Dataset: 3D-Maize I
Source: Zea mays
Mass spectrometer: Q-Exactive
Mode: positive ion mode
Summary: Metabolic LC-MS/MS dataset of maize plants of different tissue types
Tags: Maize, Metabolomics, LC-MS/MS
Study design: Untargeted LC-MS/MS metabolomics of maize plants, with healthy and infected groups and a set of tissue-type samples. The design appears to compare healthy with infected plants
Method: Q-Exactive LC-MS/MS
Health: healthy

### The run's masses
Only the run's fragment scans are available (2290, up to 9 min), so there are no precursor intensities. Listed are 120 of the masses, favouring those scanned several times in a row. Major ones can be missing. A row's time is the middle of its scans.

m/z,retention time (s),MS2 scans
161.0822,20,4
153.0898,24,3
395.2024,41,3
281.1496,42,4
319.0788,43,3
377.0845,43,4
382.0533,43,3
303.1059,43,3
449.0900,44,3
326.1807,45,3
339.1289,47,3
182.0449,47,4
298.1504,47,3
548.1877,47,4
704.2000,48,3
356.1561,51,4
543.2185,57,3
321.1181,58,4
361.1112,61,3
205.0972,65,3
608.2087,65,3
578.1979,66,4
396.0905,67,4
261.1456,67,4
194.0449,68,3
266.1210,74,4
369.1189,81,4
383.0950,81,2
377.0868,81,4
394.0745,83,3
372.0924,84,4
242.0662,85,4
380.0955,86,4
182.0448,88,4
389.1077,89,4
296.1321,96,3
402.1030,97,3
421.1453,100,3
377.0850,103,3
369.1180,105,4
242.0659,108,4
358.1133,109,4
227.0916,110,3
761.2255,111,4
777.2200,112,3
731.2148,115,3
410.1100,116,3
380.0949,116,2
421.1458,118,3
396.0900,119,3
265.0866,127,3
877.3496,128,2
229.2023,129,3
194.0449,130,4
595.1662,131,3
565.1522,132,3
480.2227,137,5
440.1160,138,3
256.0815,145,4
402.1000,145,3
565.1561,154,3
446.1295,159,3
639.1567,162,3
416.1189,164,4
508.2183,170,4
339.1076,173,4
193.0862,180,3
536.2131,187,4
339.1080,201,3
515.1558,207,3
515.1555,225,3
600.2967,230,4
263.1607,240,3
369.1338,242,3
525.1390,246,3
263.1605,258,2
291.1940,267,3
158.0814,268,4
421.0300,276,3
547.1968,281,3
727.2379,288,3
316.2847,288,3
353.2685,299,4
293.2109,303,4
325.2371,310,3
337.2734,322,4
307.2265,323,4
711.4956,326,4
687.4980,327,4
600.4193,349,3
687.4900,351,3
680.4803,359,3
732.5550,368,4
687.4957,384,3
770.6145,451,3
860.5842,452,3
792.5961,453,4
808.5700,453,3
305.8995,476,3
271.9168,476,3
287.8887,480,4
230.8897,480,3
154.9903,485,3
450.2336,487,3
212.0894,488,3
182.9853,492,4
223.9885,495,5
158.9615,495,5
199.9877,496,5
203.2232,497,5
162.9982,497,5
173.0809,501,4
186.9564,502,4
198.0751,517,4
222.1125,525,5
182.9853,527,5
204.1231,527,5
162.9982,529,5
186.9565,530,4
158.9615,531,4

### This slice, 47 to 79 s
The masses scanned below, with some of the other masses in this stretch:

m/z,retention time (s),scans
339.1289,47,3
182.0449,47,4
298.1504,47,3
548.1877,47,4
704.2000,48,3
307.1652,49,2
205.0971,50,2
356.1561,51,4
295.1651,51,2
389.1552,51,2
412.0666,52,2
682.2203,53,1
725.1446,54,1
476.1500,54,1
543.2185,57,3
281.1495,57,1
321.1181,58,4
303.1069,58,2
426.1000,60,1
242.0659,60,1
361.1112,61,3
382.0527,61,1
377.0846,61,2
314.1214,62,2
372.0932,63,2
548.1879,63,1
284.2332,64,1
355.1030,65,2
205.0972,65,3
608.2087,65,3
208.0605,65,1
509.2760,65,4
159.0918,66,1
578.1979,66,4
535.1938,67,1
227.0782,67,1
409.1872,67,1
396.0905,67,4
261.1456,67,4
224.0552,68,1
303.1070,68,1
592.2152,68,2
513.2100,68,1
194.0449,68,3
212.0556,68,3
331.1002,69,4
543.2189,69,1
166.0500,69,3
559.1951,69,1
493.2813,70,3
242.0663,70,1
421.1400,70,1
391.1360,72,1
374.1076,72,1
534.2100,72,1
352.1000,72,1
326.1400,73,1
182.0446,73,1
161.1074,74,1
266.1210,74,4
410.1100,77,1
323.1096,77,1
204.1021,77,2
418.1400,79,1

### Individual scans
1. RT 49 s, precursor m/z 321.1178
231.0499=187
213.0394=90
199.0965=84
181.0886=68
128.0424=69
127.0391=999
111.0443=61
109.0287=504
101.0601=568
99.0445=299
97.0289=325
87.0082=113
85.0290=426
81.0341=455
C13H21O9+; most likely C13H20O9 as [M+H]+. No structure assigned.
Fragment ions: 81.0341 C5H5O+; 85.0290 C4H5O2+; 87.0082 C3H3O3+; 97.0289 C5H5O2+; 99.0445 C5H7O2+; 101.0601 C5H9O2+; 109.0287 C6H5O2+; 111.0443 C6H7O2+; 127.0391 C6H7O3+; 199.0965 C10H15O4+; 231.0499 C9H11O7+ (C4H10O2 lost)

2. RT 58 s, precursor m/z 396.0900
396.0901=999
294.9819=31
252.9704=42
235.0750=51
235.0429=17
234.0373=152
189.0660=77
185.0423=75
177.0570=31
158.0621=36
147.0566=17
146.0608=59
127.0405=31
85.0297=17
Tentatively DIMBOA + O-Hex, COc1ccc2c(c1)OC(OC1OC(CO)C(O)C(O)C1O)C(=O)N2O or a related isomer (C15H19NO10, [M+Na]+). This scan alone may not settle the call.
Fragment ions: 127.0405 C7H6NNa+•; 146.0608 C9H8NO+; 177.0570 C13H7N+•; 185.0423 C6H10NaO5+; 234.0373 C9H9NNaO5+; 396.0901 C15H19NNaO10+ precursor

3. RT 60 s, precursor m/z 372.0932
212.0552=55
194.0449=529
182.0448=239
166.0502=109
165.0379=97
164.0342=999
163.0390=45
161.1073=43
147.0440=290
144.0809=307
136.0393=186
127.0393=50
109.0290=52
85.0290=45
Best ion formula, uncertain: C15H18NO10+.
Fragment ions: 85.0290 C4H5O2+; 109.0290 C6H5O2+; 127.0393 C6H7O3+; 136.0393 C7H6NO2+; 144.0809 C10H10N+; 147.0440 C9H7O2+; 163.0390 C9H7O3+; 164.0342 C8H6NO3+; 166.0502 C8H8NO3+; 182.0448 C8H8NO4+; 194.0449 C9H8NO4+; 212.0552 C9H10NO5+

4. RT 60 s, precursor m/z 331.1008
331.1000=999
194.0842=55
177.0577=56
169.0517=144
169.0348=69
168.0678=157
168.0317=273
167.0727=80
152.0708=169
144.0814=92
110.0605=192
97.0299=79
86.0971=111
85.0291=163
By mass alone: 152.0708 C8H10NO2+, 110.0605 C6H8NO+, 86.0971 C5H12N+, 85.0291 C4H5O2+. Commonly read as 86.0971 (leucine or isoleucine immonium), though other structures fit. Formula: undetermined. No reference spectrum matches.

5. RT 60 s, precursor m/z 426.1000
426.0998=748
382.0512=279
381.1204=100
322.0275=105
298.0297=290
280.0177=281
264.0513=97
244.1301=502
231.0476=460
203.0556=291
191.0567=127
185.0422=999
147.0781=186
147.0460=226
C16H21NNaO11+; most likely C16H21NO11 as [M+Na]+. No structure assigned. Likely class: Organooxygen compounds. This scan alone may not settle the call.
Fragment ions: 147.0781 C8H12NaO+; 185.0422 C6H10NaO5+; 191.0567 C8H10NNaO3+•; 203.0556 C8H11O6+; 231.0476 C7H12NaO7+; 264.0513 C12H10NO6+; 298.0297 C10H11NaO9+•; 382.0512 C14H15NaO11+•; 426.0998 C16H21NNaO11+ precursor
Candidates for C16H21NO11 [M+Na]+, with the chance of each: COc1ccc2c(c1OC)OC(OC1OC(CO)C(O)C(O)C1O)C(=O)N2O, p=0.42; COc1ccc2c(c1)OC(O)(C1(O)C(O)OC(CO)C(O)C1O)C(=O)N2OC, p=0.04; COc1cc2c(cc1OC)N(O)C(=O)C(OC1OC(CO)C(O)C(O)C1O)O2 (in silico), p=0.03; COc1c(CO)ccc2c1OC(OC1OC(CO)C(O)C(O)C1O)C(=O)N2O, p=0.03; not listed, p=0.48

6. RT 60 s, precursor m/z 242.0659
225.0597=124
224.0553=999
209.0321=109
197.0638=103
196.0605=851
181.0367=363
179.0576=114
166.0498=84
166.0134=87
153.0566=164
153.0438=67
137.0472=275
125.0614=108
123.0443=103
C10H12NO6+; most likely C10H11NO6 as [M+H]+. No structure assigned.
Fragment ions: 123.0443 C7H7O2+; 137.0472 C7H7NO2+•; 166.0134 C7H4NO4+ (C3H8O2 lost); 166.0498 C8H8NO3+ (C2H4O3 lost); 179.0576 C9H9NO3+•; 181.0367 C8H7NO4+•; 196.0605 C9H10NO4+ (CH2O2 lost); 209.0321 C9H7NO5+•; 224.0553 C10H10NO5+ (H2O lost)
Candidates for C10H11NO6 [M+H]+, with the chance of each: 2,4-Dihydroxy-7,8-dimethoxy-2H-1,4-benzoxazin-3(4H)-one, COc1ccc2c(c1OC)OC(O)C(=O)N2O, p=0.15; 2,4-Dihydroxy-6,7-dimethoxy-2H-1,4-benzoxazin-3(4H)-one, COc1cc2c(cc1OC)N(O)C(=O)C(O)O2, p=0.08; COc1cc(CC(=O)O)c([N+](=O)[O-])cc1OC, p=0.04; not listed, p=0.73

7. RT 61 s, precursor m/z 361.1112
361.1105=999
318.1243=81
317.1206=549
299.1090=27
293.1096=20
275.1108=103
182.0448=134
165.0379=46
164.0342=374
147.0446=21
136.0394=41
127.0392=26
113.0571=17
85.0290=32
C13H22NaO10+; most likely C13H22O10 as [M+Na]+. No structure assigned.
Fragment ions: 85.0290 C4H5O2+; 127.0392 C6H7O3+; 275.1108 C10H20NaO7+ (C3H2O3 lost); 317.1206 C12H22NaO8+ (CO2 lost); 361.1105 C13H22NaO10+ precursor
Candidates for C13H22O10 [M+Na]+, with the chance of each: CC(O)C(C)OC1OC(COC(=O)CC(=O)O)C(O)C(O)C1O (in silico), p=0.14; not listed, p=0.86

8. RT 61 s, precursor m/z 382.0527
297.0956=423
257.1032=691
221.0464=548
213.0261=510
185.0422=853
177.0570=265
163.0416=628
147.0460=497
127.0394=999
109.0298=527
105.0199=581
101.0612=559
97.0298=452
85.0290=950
By mass alone: 127.0394 C6H7O3+, 85.0290 C4H5O2+. Formula: undetermined. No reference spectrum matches.

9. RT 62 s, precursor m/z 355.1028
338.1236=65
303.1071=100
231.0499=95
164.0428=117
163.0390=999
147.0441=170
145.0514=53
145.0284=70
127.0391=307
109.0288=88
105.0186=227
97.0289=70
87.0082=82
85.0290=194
Tentatively Chlorogenic Acid, O=C(C=Cc1ccc(O)c(O)c1)OC1CC(O)(C(=O)O)CC(O)C1O or a related isomer (C16H18O9, [M+H]+). Likely class: Cinnamic acids and derivatives.
Fragment ions: 85.0290 C4H5O2+; 87.0082 C3H3O3+; 97.0289 C5H5O2+; 105.0186 C3H5O4+; 109.0288 C6H5O2+; 127.0391 C6H7O3+; 145.0284 C9H5O2+; 147.0441 C9H7O2+; 163.0390 C9H7O3+; 231.0499 C9H11O7+
Candidates for C16H18O9 [M+H]+, with the chance of each: Chlorogenic Acid, O=C(C=Cc1ccc(O)c(O)c1)OC1CC(O)(C(=O)O)CC(O)C1O, p=0.43; 1-Caffeoylquinic acid, O=C(C=Cc1ccc(O)c(O)c1)OC1(C(=O)O)CC(O)C(O)C(O)C1, p=0.22; Cryptochlorogenic acid, O=C(C=Cc1ccc(O)c(O)c1)OC1C(O)CC(O)(C(=O)O)CC1O, p=0.09; O=C(C=Cc1ccc(O)c(O)c1)C1C(O)C(O)C(O)CC1(O)C(=O)O, p=0.04; O=COC1(O)CC(O)C(O)C(OC(=O)C=Cc2ccc(O)c(O)c2)C1, p=0.04; not listed, p=0.18

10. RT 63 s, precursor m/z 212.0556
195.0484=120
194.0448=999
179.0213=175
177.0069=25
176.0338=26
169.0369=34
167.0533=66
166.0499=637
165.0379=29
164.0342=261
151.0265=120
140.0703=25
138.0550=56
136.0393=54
[M+H]+ of C9H9NO5, probably DIMBOA, COc1ccc2c(c1)OC(O)C(=O)N2O. Likely class: Benzoxazines.
Fragment ions: 136.0393 C7H6NO2+ (C2H4O3 lost); 138.0550 C7H8NO2+ (C2H2O3 lost); 151.0265 C7H5NO3+•; 164.0342 C8H6NO3+ (CH4O2 lost); 166.0499 C8H8NO3+ (CH2O2 lost); 179.0213 C8H5NO4+•; 194.0448 C9H8NO4+ (H2O lost)
Candidates for C9H9NO5 [M+H]+, with the chance of each: DIMBOA, COc1ccc2c(c1)OC(O)C(=O)N2O, p=0.79; not listed, p=0.21

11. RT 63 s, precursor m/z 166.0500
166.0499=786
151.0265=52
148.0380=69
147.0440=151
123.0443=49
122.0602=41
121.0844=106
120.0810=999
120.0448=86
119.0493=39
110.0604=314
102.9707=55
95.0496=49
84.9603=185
Composition C8H8NO3+; not identified further. This scan alone may not settle the call. Much of the strong signal is not assigned to this ion.

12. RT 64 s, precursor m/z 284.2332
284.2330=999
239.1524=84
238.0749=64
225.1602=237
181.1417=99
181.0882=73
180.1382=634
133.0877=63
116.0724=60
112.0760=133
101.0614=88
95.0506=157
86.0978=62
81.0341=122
Losses from the precursor: C3H9N to 225.1602. By mass alone: 112.0760 C6H10NO+, 81.0341 C5H5O+. Formula candidates: C15H30N3O2+ 0.08. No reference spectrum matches.

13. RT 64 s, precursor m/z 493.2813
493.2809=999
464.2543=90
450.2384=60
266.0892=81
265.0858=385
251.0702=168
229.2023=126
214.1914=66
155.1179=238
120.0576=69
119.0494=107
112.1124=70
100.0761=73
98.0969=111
Tentatively O=C1C2c3cc(ccc3OC2c2ccc(O)cc2)C2CC(O)=NCCCN1CCCCNCCCN2 or a related isomer (C28H36N4O4, [M+H]+). Likely class: 2-arylbenzofuran flavonoids.
Fragment ions: 98.0969 C6H12N+; 100.0761 C5H10NO+; 112.1124 C7H14N+; 119.0494 C8H7O+; 120.0576 C8H8O+•; 155.1179 C8H15N2O+; 214.1914 C11H24N3O+; 229.2023 C11H25N4O+; 251.0702 C16H11O3+; 265.0858 C17H13O3+; 450.2384 C26H32N3O4+ (C2H5N lost); 464.2543 C27H34N3O4+ (CH3N lost); 493.2809 C28H37N4O4+ precursor
Candidates for C28H36N4O4 [M+H]+, with the chance of each: O=C1C2c3cc(ccc3OC2c2ccc(O)cc2)C2CC(O)=NCCCN1CCCCNCCCN2, p=0.35; O=C1CC2NCCCNCCCCN(CCCN1)C(=O)C=Cc1ccc(O)c(c1)Oc1ccc2cc1, p=0.12; O=C1CC2NCCCNCCCCN(CCCN1)C(=O)C1c3c(cccc32)OC1c1ccc(O)cc1, p=0.11; O=C1CC2NCCCCNCCCN(CCCN1)C(=O)C1c3cc2ccc3OC1c1ccc(O)cc1, p=0.06; not listed, p=0.36

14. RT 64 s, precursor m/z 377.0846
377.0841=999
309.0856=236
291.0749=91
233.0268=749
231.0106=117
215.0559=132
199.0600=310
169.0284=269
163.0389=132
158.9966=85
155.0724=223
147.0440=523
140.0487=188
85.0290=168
Elutes with scan 9, and together they fit one molecule, C16H18O9, as [M+H]+ there and [M+Na]+ here. [M+Na]+ of C16H18O9: Chlorogenic Acid, O=C(C=Cc1ccc(O)c(O)c1)OC1CC(O)(C(=O)O)CC(O)C1O, or an isomer much like it.
Fragment ions: 85.0290 C4H5O2+; 147.0440 C9H7O2+; 163.0389 C9H7O3+; 199.0600 C9H11O5+; 215.0559 C9H11O6+; 233.0268 C6H10NaO8+; 377.0841 C16H18NaO9+ precursor
Candidates for C16H18O9 [M+Na]+, with the chance of each: Chlorogenic Acid, O=C(C=Cc1ccc(O)c(O)c1)OC1CC(O)(C(=O)O)CC(O)C1O, p=0.44; Cryptochlorogenic acid, O=C(C=Cc1ccc(O)c(O)c1)OC1C(O)CC(O)(C(=O)O)CC1O, p=0.14; 1-Caffeoylquinic acid, O=C(C=Cc1ccc(O)c(O)c1)OC1(C(=O)O)CC(O)C(O)C(O)C1, p=0.10; O=C(C=Cc1ccc(O)c(O)c1)OC1CC(O)C(C(=O)O)C(O)C1O, p=0.07; O=COC1(O)CC(O)C(OC(=O)C=Cc2ccc(O)c(O)c2)C(O)C1, p=0.04; not listed, p=0.21

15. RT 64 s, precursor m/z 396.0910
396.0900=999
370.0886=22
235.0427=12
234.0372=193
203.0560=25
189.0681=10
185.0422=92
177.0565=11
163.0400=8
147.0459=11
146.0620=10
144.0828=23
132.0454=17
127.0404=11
Tentatively DIMBOA + O-Hex, COc1ccc2c(c1)OC(OC1OC(CO)C(O)C(O)C1O)C(=O)N2O or a related isomer (C15H19NO10, [M+Na]+). This scan alone may not settle the call.
Fragment ions: 132.0454 C8H6NO+; 163.0400 C9H7O3+; 185.0422 C6H10NaO5+; 203.0560 C8H11O6+; 234.0372 C9H9NNaO5+; 370.0886 C14H19NaO10+•; 396.0900 C15H19NNaO10+ precursor

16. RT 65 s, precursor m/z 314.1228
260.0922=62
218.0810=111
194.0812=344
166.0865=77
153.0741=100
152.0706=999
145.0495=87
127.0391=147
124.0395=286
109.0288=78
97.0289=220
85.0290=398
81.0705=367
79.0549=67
C14H20NO7+; most likely C14H19NO7 as [M+H]+. No structure assigned.
Fragment ions: 79.0549 C6H7+; 81.0705 C6H9+; 85.0290 C4H5O2+; 97.0289 C5H5O2+; 109.0288 C6H5O2+; 124.0395 C6H6NO2+; 127.0391 C6H7O3+; 145.0495 C6H9O4+; 152.0706 C8H10NO2+; 166.0865 C9H12NO2+; 194.0812 C10H12NO3+; 218.0810 C12H12NO3+; 260.0922 C14H14NO4+ (3 H2O lost)
Candidates for C14H19NO7 [M+H]+, with the chance of each: O=C1C2CC=CCC2C(=O)N1C1OC(CO)C(O)C(O)C1O (in silico), p=0.20; not listed, p=0.80

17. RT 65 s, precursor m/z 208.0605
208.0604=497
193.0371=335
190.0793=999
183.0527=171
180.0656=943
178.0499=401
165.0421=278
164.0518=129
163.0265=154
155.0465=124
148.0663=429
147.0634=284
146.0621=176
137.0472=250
Best ion formula, uncertain: C10H10NO4+.
Fragment ions: 137.0472 C7H7NO2+•; 163.0265 C8H5NO3+•; 165.0421 C8H7NO3+•; 178.0499 C9H8NO3+ (CH2O lost); 180.0656 C9H10NO3+ (CO lost); 183.0527 C8H9NO4+•; 193.0371 C9H7NO4+•; 208.0604 C10H10NO4+ precursor

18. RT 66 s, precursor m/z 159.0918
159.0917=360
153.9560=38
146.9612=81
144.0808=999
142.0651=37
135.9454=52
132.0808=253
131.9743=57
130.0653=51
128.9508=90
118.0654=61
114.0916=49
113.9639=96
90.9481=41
C10H11N2+; most likely C10H10N2 as [M+H]+. No structure assigned.

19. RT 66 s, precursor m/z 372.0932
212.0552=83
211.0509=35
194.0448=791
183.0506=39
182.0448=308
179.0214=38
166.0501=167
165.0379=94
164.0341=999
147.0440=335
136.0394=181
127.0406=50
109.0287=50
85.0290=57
Best ion formula, uncertain: C15H18NO10+.
Fragment ions: 85.0290 C4H5O2+; 109.0287 C6H5O2+; 136.0394 C7H6NO2+; 147.0440 C9H7O2+; 164.0341 C8H6NO3+; 166.0501 C8H8NO3+; 182.0448 C8H8NO4+; 194.0448 C9H8NO4+; 212.0552 C9H10NO5+

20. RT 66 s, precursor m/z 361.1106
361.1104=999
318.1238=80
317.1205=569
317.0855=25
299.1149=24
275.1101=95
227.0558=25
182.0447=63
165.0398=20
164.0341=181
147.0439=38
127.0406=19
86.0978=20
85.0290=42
C13H22NaO10+; most likely C13H22O10 as [M+Na]+. No structure assigned.
Fragment ions: 85.0290 C4H5O2+; 147.0439 C9H7O2+; 227.0558 C10H11O6+; 275.1101 C10H20NaO7+ (C3H2O3 lost); 317.0855 C11H18NaO9+ (C2H4O lost); 317.1205 C12H22NaO8+ (CO2 lost); 361.1104 C13H22NaO10+ precursor
Candidates for C13H22O10 [M+Na]+, with the chance of each: CC(O)C(C)OC1OC(COC(=O)CC(=O)O)C(O)C(O)C1O (in silico), p=0.14; not listed, p=0.86

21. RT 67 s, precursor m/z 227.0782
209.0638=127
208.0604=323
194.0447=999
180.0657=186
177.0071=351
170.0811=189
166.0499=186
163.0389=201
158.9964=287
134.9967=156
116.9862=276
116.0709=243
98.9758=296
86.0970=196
Probably not a sample metabolite as such: calcium adduct ion, CaC4H17N3O5+.

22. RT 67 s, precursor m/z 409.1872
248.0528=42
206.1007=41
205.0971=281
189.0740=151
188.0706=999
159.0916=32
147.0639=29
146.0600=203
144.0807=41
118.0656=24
Composition C22H25N4O4+; not identified further. Likely class: Indoles and derivatives.
Fragment ions: 144.0807 C10H10N+; 146.0600 C9H8NO+; 188.0706 C11H10NO2+; 205.0971 C11H13N2O2+

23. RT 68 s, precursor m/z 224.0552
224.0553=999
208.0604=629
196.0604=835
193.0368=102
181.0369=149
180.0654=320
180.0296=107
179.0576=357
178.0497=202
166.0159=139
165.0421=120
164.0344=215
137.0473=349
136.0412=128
Composition C10H10NO5+; not identified further.
Fragment ions: 137.0473 C7H7NO2+•; 164.0344 C8H6NO3+ (C2H4O2 lost); 165.0421 C8H7NO3+•; 178.0497 C9H8NO3+ (CH2O2 lost); 179.0576 C9H9NO3+•; 180.0296 C8H6NO4+ (C2H4O lost); 180.0654 C9H10NO3+ (CO2 lost); 181.0369 C8H7NO4+•; 193.0368 C9H7NO4+•; 196.0604 C9H10NO4+ (CO lost); 224.0553 C10H10NO5+ precursor

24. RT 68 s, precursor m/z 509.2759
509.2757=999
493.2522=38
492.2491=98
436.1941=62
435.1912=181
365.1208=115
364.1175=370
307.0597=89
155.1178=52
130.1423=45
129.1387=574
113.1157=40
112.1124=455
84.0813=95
C28H37N4O5+; most likely C28H36N4O5 as [M+H]+. No structure assigned.
Fragment ions: 84.0813 C5H10N+; 112.1124 C7H14N+; 129.1387 C7H17N2+; 155.1178 C8H15N2O+; 307.0597 C16H9N3O4+•; 364.1175 C19H16N4O4+•; 435.1912 C25H27N2O5+ (C3H10N2 lost); 492.2491 C28H34N3O5+ (NH3 lost); 509.2757 C28H37N4O5+ precursor

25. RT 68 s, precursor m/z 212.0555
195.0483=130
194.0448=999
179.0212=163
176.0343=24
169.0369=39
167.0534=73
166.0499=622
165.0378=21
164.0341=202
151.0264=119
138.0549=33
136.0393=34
Composition C9H10NO5+; not identified further. Likely class: Benzoxazines.
Fragment ions: 151.0264 C7H5NO3+•; 164.0341 C8H6NO3+ (CH4O2 lost); 166.0499 C8H8NO3+ (CH2O2 lost); 179.0212 C8H5NO4+•; 194.0448 C9H8NO4+ (H2O lost)

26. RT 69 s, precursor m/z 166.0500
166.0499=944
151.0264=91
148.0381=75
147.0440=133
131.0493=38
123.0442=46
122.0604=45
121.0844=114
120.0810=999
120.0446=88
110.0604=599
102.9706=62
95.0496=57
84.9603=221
Composition C8H8NO3+; not identified further. This scan alone may not settle the call.

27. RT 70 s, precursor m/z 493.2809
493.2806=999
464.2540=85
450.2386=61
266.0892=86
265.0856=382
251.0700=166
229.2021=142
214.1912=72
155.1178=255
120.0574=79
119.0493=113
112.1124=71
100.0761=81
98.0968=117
Tentatively O=C1C2c3cc(ccc3OC2c2ccc(O)cc2)C2CC(O)=NCCCN1CCCCNCCCN2 or a related isomer (C28H36N4O4, [M+H]+). Likely class: 2-arylbenzofuran flavonoids.
Fragment ions: 98.0968 C6H12N+; 100.0761 C5H10NO+; 112.1124 C7H14N+; 119.0493 C8H7O+; 120.0574 C8H8O+•; 155.1178 C8H15N2O+; 214.1912 C11H24N3O+; 229.2021 C11H25N4O+; 450.2386 C26H32N3O4+ (C2H5N lost); 464.2540 C27H34N3O4+ (CH3N lost); 493.2806 C28H37N4O4+ precursor
Candidates for C28H36N4O4 [M+H]+, with the chance of each: O=C1C2c3cc(ccc3OC2c2ccc(O)cc2)C2CC(O)=NCCCN1CCCCNCCCN2, p=0.35; O=C1CC2NCCCNCCCCN(CCCN1)C(=O)C=Cc1ccc(O)c(c1)Oc1ccc2cc1, p=0.12; O=C1CC2NCCCNCCCCN(CCCN1)C(=O)C1c3c(cccc32)OC1c1ccc(O)cc1, p=0.11; O=C1CC2NCCCCNCCCN(CCCN1)C(=O)C1c3cc2ccc3OC1c1ccc(O)cc1, p=0.06; not listed, p=0.36

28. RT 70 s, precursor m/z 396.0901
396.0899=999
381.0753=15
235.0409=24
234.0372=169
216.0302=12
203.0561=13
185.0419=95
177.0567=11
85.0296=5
[M+Na]+ of C15H19NO10; probably DIMBOA + O-Hex, COc1ccc2c(c1)OC(OC1OC(CO)C(O)C(O)C1O)C(=O)N2O or a near isomer.
Fragment ions: 185.0419 C6H10NaO5+; 203.0561 C8H11O6+; 216.0302 C11H6NO4+; 234.0372 C9H9NNaO5+; 396.0899 C15H19NNaO10+ precursor

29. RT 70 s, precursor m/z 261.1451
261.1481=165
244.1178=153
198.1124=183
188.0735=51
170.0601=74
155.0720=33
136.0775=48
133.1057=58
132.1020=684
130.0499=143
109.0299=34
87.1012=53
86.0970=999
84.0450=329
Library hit: gamma-Glutamylleucine; C11H20N2O5; [M+H]+; CC(C)CC(NC(=O)CCC(N)C(=O)O)C(=O)O. Regioisomers cannot be ruled out by MS2. Belongs to Organic acids and derivatives > Carboxylic acids and derivatives.
Fragment ions: 84.0450 C4H6NO+; 86.0970 C5H12N+; 130.0499 C5H8NO3+; 132.1020 C6H14NO2+; 198.1124 C10H16NO3+ (CH5NO2 lost); 244.1178 C11H18NO5+ (NH3 lost); 261.1481 C11H21N2O5+ precursor

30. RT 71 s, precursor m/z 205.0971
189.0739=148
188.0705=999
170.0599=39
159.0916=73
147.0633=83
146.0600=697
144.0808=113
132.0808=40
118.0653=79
[M+H]+ of Tryptophan (C11H12N2O2); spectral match. C(N)(Cc1c[nH]c2ccccc12)C(=O)O Alternative with the same formula: O=C(O)CNCc1c[nH]c2ccccc12. (Organoheterocyclic compounds / Indoles and derivatives).
Fragment ions: 118.0653 C8H8N+ (C3H5NO2 lost); 132.0808 C9H10N+ (C2H3NO2 lost); 144.0808 C10H10N+ (CH3NO2 lost); 146.0600 C9H8NO+ (C2H5NO lost); 159.0916 C10H11N2+ (CH2O2 lost); 170.0599 C11H8NO+ (H2O + NH3 lost); 188.0705 C11H10NO2+ (NH3 lost)

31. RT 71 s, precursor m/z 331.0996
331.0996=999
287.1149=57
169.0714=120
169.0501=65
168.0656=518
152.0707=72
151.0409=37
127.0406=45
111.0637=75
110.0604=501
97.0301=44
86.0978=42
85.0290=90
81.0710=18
Composition C12H20NaO9+; not identified further. This scan alone may not settle the call.

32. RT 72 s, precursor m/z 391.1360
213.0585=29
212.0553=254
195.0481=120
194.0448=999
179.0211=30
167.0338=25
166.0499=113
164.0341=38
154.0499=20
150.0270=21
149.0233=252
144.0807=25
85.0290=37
Elutes with scan 28, and the two masses fit one molecule, C15H19NO10, as [M+Na]+ there and [M+NH4]+ here. [M+NH4]+ of C15H19NO10; probably DIMBOA + O-Hex, COc1ccc2c(c1)OC(OC1OC(CO)C(O)C(O)C1O)C(=O)N2O or a near isomer. Likely class: Organooxygen compounds.
Fragment ions: 149.0233 C8H5O3+; 166.0499 C8H8NO3+; 194.0448 C9H8NO4+; 212.0553 C9H10NO5+

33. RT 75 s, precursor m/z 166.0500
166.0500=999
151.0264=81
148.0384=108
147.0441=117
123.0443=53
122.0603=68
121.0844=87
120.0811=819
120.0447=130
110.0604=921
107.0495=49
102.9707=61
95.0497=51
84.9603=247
Composition C8H8NO3+; not identified further. This scan alone may not settle the call.

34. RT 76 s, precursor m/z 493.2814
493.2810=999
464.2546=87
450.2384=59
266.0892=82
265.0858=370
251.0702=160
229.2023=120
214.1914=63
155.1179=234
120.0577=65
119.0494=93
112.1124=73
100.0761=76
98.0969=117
Tentatively O=C1C2c3cc(ccc3OC2c2ccc(O)cc2)C2CC(O)=NCCCN1CCCCNCCCN2 or a related isomer (C28H36N4O4, [M+H]+). Likely class: 2-arylbenzofuran flavonoids.
Fragment ions: 98.0969 C6H12N+; 100.0761 C5H10NO+; 112.1124 C7H14N+; 119.0494 C8H7O+; 120.0577 C8H8O+•; 155.1179 C8H15N2O+; 214.1914 C11H24N3O+; 229.2023 C11H25N4O+; 251.0702 C16H11O3+; 265.0858 C17H13O3+; 450.2384 C26H32N3O4+ (C2H5N lost); 464.2546 C27H34N3O4+ (CH3N lost); 493.2810 C28H37N4O4+ precursor
Candidates for C28H36N4O4 [M+H]+, with the chance of each: O=C1C2c3cc(ccc3OC2c2ccc(O)cc2)C2CC(O)=NCCCN1CCCCNCCCN2, p=0.35; O=C1CC2NCCCNCCCCN(CCCN1)C(=O)C=Cc1ccc(O)c(c1)Oc1ccc2cc1, p=0.12; O=C1CC2NCCCNCCCCN(CCCN1)C(=O)C1c3c(cccc32)OC1c1ccc(O)cc1, p=0.11; O=C1CC2NCCCCNCCCN(CCCN1)C(=O)C1c3cc2ccc3OC1c1ccc(O)cc1, p=0.06; not listed, p=0.36

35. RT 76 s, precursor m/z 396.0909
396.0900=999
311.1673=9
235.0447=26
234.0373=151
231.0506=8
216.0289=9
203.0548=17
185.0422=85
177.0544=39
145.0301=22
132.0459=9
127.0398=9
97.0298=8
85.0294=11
[M+Na]+ of C15H19NO10; probably DIMBOA + O-Hex, COc1ccc2c(c1)OC(OC1OC(CO)C(O)C(O)C1O)C(=O)N2O or a near isomer.
Fragment ions: 85.0294 C4H5O2+; 127.0398 C6H7O3+; 177.0544 C10H9O3+; 185.0422 C6H10NaO5+; 203.0548 C8H11O6+; 216.0289 C11H6NO4+; 231.0506 C9H11O7+; 234.0373 C9H9NNaO5+; 235.0447 C8H11O8+; 396.0900 C15H19NNaO10+ precursor

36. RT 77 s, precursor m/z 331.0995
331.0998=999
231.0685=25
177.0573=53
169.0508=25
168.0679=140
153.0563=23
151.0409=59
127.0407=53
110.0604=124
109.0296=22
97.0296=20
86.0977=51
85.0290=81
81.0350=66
By mass alone: 110.0604 C6H8NO+, 85.0290 C4H5O2+. Formula: undetermined. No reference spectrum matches.

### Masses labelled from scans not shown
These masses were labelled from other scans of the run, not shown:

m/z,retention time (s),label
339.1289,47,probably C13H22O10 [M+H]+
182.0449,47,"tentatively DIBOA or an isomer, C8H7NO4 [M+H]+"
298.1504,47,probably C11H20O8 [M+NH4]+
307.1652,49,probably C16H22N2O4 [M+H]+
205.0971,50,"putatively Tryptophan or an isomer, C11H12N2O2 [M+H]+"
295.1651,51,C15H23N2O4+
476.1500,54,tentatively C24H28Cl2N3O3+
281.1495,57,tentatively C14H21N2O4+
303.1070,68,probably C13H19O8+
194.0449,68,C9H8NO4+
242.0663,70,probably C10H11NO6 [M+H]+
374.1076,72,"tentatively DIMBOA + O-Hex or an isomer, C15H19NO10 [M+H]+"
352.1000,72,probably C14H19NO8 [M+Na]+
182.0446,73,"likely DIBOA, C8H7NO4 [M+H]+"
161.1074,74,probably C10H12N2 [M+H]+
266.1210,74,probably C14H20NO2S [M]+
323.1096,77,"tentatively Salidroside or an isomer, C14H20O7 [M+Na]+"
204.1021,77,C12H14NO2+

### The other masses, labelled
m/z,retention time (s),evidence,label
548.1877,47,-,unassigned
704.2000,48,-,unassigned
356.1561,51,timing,probably [M+NH4]+ of the molecule that gives 339.1289 (C13H22O10)
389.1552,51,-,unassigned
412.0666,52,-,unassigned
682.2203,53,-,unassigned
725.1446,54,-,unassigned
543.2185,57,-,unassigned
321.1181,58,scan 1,probably C13H20O9 [M+H]+
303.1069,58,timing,probably [M+H-H2O]+ of the molecule that gives 321.1181 (C13H20O9)
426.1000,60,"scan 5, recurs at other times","probably C16H21NO11 [M+Na]+ (perhaps background, or a peak's tail)"
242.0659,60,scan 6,probably C10H11NO6 [M+H]+
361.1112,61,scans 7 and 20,probably C13H22O10 [M+Na]+
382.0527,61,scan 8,unassigned
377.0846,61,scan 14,"Chlorogenic Acid or an isomer, C16H18O9 [M+Na]+"
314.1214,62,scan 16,probably C14H19NO7 [M+H]+
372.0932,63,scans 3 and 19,tentatively C15H18NO10+
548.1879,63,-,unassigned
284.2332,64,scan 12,unassigned
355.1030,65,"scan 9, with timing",probably [M+H]+ of the molecule that gives 377.0846 (Chlorogenic Acid or an isomer)
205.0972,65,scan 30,"putatively Tryptophan or an isomer, C11H12N2O2 [M+H]+"
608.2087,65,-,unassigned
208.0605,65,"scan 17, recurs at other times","tentatively C10H10NO4+ (perhaps background, or a peak's tail)"
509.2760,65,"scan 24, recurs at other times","probably C28H36N4O5 [M+H]+ (perhaps background, or a peak's tail)"
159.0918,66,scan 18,probably C10H10N2 [M+H]+
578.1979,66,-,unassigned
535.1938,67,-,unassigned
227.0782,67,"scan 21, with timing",probably [M+Na]+ of the molecule that gives 205.0972 (putatively Tryptophan or an isomer)
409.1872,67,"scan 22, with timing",probably [2M+H]+ of the molecule that gives 205.0972 (putatively Tryptophan or an isomer)
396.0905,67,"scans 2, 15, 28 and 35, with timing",probably [M+Na]+ of the molecule that gives 391.1360 (likely DIMBOA + O-Hex or an isomer)
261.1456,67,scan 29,"putatively gamma-Glutamylleucine or an isomer, C11H20N2O5 [M+H]+"
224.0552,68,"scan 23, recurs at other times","C10H10NO5+ (perhaps background, or a peak's tail)"
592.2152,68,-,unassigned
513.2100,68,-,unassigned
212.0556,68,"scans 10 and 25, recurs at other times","likely DIMBOA, C9H9NO5 [M+H]+ (perhaps background, or a peak's tail)"
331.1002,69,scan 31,probably C12H20NaO9+
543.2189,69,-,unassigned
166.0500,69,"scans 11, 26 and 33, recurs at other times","probably C8H8NO3+ (the spectrum may be mixed) (perhaps background, or a peak's tail)"
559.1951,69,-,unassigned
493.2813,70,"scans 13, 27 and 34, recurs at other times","tentatively O=C1C2c3cc(ccc3OC2c2ccc(O)cc2)C2CC(O)=NCCCN1CCCCNCCCN2 or an isomer, C28H36N4O4 [M+H]+ (perhaps background, or a peak's tail)"
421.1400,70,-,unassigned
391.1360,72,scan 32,"likely DIMBOA + O-Hex or an isomer, C15H19NO10 [M+NH4]+"
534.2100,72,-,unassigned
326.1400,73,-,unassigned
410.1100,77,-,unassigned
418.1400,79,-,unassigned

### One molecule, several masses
- At 47 s, 2 masses probably come from one molecule, C13H22O10: 339.1289 [M+H]+ and 356.1561 [M+NH4]+.
- At 58 s, 2 masses probably come from one molecule, C13H20O9: 321.1181 [M+H]+ and 303.1069 [M+H-H2O]+.
- At 61 s, 2 masses probably come from one molecule, Chlorogenic Acid or an isomer (C16H18O9): 377.0846 [M+Na]+ and 355.1030 [M+H]+.
- At 65 s, 3 masses probably come from one molecule, putatively Tryptophan or an isomer (C11H12N2O2): 205.0972 [M+H]+, 227.0782 [M+Na]+ and 409.1872 [2M+H]+.
- At 72 s, 2 masses probably come from one molecule, likely DIMBOA + O-Hex or an isomer (C15H19NO10): 391.1360 [M+NH4]+ and 396.0905 [M+Na]+.